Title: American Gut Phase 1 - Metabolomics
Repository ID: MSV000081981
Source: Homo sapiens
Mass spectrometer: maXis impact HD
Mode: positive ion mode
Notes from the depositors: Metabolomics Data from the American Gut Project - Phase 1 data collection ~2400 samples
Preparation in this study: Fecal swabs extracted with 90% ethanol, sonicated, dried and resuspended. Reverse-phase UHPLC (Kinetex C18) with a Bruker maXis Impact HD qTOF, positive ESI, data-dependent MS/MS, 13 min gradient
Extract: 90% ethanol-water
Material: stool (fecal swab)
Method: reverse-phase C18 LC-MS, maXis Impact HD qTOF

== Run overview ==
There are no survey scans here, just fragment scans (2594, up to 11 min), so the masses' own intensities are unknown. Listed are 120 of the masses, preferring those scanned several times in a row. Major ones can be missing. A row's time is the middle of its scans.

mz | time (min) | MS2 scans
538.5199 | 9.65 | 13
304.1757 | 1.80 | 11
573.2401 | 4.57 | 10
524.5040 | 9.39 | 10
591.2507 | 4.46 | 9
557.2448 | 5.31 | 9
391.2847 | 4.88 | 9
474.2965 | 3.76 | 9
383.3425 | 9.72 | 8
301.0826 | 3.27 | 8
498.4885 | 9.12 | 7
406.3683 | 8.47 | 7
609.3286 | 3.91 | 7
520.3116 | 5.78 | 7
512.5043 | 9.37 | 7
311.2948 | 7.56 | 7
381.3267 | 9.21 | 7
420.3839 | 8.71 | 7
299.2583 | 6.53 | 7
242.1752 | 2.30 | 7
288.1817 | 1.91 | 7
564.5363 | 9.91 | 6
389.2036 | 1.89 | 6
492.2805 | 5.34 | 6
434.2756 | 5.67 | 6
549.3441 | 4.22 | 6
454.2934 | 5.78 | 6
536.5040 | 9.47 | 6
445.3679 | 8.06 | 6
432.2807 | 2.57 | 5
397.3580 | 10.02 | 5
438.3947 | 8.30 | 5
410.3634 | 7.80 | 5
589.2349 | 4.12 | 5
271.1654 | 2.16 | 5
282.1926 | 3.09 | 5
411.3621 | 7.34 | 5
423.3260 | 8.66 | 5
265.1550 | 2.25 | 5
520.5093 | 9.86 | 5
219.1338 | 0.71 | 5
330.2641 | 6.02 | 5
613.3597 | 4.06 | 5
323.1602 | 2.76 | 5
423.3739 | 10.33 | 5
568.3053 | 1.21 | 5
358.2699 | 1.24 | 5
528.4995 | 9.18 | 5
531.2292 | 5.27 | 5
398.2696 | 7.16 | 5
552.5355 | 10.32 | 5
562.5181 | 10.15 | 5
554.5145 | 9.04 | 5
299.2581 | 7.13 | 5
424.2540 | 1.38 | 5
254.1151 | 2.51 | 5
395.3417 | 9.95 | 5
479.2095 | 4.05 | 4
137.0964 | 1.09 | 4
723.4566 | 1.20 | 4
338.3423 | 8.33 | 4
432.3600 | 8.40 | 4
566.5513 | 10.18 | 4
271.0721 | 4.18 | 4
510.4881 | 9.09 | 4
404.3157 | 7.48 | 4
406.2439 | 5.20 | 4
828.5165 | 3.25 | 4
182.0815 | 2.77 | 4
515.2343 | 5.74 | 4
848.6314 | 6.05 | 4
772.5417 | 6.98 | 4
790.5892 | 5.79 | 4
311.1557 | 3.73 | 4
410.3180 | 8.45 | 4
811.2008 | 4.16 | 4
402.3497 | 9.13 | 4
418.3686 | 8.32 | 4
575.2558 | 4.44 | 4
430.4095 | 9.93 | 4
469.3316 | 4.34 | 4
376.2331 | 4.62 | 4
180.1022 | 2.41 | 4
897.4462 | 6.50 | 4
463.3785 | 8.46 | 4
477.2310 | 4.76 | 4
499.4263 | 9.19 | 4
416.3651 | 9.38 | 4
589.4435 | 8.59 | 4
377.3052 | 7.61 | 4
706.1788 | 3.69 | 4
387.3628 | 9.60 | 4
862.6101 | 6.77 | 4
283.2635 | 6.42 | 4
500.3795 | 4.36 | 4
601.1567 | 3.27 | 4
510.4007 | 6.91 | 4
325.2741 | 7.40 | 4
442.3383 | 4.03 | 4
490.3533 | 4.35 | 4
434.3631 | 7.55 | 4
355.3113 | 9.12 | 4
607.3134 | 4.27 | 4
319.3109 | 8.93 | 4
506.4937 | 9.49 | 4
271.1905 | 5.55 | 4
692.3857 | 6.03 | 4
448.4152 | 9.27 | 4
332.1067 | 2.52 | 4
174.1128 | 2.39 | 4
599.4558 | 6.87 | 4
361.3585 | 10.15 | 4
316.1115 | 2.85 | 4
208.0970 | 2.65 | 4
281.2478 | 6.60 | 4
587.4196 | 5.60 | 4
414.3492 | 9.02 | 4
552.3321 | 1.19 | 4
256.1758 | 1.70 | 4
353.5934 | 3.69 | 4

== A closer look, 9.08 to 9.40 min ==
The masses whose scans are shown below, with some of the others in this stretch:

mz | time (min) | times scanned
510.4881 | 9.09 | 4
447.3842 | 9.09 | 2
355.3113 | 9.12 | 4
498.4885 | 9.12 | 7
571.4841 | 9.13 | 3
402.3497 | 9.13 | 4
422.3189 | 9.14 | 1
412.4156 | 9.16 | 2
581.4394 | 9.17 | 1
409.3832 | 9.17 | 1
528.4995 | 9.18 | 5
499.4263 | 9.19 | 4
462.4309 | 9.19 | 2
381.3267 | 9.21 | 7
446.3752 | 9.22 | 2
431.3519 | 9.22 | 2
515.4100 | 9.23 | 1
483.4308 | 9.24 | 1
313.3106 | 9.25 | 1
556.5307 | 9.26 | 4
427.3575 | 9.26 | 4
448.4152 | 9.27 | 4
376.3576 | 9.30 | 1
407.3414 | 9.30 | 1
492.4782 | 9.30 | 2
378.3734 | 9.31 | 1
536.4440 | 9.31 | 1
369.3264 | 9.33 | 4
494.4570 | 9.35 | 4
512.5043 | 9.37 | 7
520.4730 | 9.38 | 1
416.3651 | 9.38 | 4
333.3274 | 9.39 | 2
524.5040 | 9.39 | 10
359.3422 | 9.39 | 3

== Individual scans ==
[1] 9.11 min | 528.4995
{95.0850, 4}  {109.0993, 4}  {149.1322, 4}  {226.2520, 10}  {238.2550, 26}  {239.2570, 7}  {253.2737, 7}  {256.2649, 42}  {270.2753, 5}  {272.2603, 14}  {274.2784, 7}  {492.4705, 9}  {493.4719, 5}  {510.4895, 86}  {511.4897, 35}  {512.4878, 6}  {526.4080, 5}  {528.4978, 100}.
Losses from the precursor: H2O to 510.4895. Composition C32H66NO4+; not identified further. A better scan would help confirm this.

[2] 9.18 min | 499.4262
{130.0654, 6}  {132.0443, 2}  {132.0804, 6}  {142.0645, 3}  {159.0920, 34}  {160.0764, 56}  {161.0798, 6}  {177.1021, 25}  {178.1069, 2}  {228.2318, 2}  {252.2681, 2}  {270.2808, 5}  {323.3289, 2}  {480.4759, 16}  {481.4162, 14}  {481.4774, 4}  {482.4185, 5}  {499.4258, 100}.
Tentative: N-behenoyl-5-hydroxytryptamide (C32H54N2O2, [M+H]+), CCCCCCCCCCCCCCCCCCCCCC(=O)NCCc1c[nH]c2ccc(O)cc12, or a close isomer. Chain, branch and double-bond positions are not determined.

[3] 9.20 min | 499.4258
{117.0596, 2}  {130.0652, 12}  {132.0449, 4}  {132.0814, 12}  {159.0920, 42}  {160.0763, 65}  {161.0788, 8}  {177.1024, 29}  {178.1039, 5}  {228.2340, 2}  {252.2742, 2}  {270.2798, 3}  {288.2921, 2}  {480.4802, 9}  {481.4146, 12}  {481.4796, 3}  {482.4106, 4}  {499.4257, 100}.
N-behenoyl-5-hydroxytryptamide, C32H54N2O2, [M+H]+, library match (level 2). SMILES CCCCCCCCCCCCCCCCCCCCCC(=O)NCCc1c[nH]c2ccc(O)cc12 Branching and double-bond position are not determined by this spectrum.

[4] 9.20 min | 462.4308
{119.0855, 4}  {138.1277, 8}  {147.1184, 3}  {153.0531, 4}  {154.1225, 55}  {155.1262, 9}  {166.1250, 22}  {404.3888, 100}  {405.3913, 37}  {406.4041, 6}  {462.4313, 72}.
Best ion formula, uncertain: C30H56NO2+. Confidence 0.58.

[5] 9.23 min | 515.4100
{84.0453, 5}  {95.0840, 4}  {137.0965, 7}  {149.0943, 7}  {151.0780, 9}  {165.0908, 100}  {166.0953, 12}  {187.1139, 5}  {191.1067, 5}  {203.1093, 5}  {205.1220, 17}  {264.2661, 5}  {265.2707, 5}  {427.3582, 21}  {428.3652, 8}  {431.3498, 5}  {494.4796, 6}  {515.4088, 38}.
Composition C33H55O4+; not identified further. Confidence 0.93. Class: Prenol lipids.

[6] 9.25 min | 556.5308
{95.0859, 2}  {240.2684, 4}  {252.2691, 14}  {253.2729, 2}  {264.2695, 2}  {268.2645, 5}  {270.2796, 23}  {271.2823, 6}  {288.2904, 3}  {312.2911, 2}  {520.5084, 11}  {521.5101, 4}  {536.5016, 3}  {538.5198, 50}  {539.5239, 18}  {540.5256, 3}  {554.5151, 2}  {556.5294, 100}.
C34H70NO4+; most likely C34H69NO4 as [M+H]+. No structure assigned. Confidence 0.99.

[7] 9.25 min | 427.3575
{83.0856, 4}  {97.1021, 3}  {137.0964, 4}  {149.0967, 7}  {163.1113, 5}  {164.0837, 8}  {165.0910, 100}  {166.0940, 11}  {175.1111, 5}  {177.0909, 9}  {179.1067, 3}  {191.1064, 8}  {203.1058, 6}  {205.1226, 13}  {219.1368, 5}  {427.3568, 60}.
Composition C29H47O2+; not identified further. Confidence 0.94. Class: Prenol lipids.
Candidates for C29H46O2 [M+H]+, with the chance of each: CC(C)=CCCC(C)=CCCC(C)CCCC1(C)CCc2c(C)c(O)c(C)c(C)c2O1: 0.29; none of these: 0.71

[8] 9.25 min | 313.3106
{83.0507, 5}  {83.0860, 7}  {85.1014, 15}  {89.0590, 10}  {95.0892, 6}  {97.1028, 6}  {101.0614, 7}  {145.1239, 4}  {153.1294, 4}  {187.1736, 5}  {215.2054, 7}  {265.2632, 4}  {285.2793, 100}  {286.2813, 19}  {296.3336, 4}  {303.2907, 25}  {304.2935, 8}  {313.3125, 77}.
Losses from the precursor: C2H4 to 285.2793. Fragments with one fitting formula: 85.1014 C6H13+, 83.0860 C6H11+. Tentative formulas, best first: C20H41O2+, score 0.20.

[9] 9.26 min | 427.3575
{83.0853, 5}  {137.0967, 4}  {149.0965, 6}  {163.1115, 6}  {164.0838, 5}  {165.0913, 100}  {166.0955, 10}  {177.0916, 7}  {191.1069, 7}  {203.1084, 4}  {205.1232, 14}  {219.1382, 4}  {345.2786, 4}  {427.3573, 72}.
Composition C29H47O2+; not identified further. Confidence 0.94. Class: Prenol lipids.

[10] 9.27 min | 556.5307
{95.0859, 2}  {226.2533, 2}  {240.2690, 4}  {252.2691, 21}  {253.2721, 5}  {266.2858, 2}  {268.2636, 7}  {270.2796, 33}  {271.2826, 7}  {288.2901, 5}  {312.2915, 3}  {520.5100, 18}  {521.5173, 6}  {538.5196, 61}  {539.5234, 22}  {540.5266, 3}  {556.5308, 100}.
C34H70NO4+; most likely C34H69NO4 as [M+H]+. No structure assigned. Confidence 0.99.

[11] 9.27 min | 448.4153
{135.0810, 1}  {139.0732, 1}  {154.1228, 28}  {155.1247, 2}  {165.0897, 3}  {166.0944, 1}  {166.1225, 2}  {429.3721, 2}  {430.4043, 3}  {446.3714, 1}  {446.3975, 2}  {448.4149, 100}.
Best ion formula, uncertain: C29H54NO2+. Confidence 0.82.

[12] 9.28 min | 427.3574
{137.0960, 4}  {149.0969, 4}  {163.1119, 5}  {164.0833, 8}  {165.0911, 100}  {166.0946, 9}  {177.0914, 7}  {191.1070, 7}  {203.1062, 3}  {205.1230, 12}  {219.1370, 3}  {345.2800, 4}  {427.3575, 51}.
Composition C29H47O2+; not identified further. Confidence 0.94. Class: Prenol lipids.
Candidates for C29H46O2 [M+H]+, with the chance of each: CC(C)=CCCC(C)=CCCC(C)CCCC1(C)CCc2c(C)c(O)c(C)c(C)c2O1: 0.29; none of these: 0.71

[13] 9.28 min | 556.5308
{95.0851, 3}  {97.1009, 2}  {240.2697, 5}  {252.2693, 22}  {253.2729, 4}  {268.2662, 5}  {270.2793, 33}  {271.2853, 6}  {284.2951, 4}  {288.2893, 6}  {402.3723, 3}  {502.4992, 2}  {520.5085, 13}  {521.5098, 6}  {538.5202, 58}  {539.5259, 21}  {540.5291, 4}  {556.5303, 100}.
C34H70NO4+; most likely C34H69NO4 as [M+H]+. No structure assigned. Confidence 0.99.

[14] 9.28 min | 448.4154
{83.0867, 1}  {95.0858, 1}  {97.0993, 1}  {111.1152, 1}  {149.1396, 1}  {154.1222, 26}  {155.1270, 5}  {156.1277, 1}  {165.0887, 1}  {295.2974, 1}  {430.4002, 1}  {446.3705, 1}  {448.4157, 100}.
Best ion formula, uncertain: C29H54NO2+. A better scan would help confirm this. Confidence 0.84.

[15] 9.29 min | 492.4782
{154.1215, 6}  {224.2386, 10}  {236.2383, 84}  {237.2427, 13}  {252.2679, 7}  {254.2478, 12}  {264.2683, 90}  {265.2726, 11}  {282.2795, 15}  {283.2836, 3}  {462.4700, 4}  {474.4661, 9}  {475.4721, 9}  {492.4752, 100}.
Composition C32H62NO2+; not identified further. Confidence 1.00. Class: Sphingolipids.

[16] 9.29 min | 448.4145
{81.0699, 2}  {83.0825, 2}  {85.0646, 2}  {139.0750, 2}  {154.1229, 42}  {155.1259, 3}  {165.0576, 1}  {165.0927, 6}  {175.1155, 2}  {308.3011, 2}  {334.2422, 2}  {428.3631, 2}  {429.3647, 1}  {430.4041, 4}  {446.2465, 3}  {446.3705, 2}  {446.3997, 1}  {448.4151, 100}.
Best ion formula, uncertain: C29H54NO2+. Confidence 0.68.

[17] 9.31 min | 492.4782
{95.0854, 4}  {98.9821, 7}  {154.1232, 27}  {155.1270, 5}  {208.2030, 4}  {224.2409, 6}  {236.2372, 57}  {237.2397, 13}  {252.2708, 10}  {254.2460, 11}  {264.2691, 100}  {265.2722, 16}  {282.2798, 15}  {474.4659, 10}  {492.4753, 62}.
Composition C32H62NO2+; not identified further. Confidence 1.00.

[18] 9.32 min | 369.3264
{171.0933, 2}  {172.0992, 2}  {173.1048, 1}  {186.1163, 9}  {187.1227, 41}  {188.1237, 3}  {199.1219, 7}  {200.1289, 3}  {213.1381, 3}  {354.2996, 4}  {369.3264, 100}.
Best ion formula, uncertain: C25H41N2+. A better scan would help confirm this. Confidence 0.82.

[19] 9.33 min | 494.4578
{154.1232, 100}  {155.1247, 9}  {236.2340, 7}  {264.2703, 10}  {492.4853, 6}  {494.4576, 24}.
Best ion formula, uncertain: C31H60NO3+. A better scan would help confirm this. Confidence 0.70.

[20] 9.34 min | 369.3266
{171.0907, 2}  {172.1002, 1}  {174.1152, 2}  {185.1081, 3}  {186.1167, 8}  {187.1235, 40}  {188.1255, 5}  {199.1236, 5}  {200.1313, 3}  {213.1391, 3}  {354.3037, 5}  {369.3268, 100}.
Best ion formula, uncertain: C25H41N2+. Confidence 0.80.

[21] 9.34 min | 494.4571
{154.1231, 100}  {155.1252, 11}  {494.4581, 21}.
Best ion formula, uncertain: C31H60NO3+. Confidence 0.54.

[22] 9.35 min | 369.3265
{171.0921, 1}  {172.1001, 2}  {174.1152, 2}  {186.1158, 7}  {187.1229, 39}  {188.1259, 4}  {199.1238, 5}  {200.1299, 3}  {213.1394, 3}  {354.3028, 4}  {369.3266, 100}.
Best ion formula, uncertain: C25H41N2+. Confidence 0.80.

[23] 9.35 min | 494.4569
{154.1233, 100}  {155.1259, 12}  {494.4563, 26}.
Best ion formula, uncertain: C31H60NO3+. Confidence 0.54.

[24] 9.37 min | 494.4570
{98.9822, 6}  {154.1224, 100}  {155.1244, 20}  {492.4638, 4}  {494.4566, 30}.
Best ion formula, uncertain: C31H60NO3+. A better scan would help confirm this. Confidence 0.75.

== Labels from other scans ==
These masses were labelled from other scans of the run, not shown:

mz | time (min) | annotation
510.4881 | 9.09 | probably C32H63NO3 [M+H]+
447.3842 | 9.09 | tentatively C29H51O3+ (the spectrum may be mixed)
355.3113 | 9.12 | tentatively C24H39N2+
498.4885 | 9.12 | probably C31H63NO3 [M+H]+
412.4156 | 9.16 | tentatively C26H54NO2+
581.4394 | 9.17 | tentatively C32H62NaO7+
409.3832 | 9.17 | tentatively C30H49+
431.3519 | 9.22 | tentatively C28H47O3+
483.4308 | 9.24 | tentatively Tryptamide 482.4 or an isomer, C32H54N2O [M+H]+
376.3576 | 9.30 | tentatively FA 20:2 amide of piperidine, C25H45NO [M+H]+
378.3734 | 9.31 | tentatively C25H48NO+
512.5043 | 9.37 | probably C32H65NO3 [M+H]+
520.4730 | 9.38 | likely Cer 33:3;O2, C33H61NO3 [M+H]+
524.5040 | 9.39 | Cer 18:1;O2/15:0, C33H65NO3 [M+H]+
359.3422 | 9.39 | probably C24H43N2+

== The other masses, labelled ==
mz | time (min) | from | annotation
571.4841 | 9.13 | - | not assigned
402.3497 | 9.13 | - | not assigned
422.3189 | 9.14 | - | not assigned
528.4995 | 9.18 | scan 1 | probably C32H66NO4+
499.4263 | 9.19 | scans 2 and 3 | putatively N-behenoyl-5-hydroxytryptamide or an isomer, C32H54N2O2 [M+H]+
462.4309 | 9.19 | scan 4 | tentatively C30H56NO2+
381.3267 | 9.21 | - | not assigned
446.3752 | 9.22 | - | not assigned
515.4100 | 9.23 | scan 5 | C33H55O4+
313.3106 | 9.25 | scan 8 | not assigned
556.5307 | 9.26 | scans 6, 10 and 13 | probably C34H69NO4 [M+H]+
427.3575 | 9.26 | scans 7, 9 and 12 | C29H47O2+
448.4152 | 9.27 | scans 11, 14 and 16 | tentatively C29H54NO2+
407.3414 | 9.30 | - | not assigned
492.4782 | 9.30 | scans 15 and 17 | C32H62NO2+
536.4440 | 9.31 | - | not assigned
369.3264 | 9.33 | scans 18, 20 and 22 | tentatively C25H41N2+
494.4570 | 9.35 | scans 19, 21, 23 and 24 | tentatively C31H60NO3+
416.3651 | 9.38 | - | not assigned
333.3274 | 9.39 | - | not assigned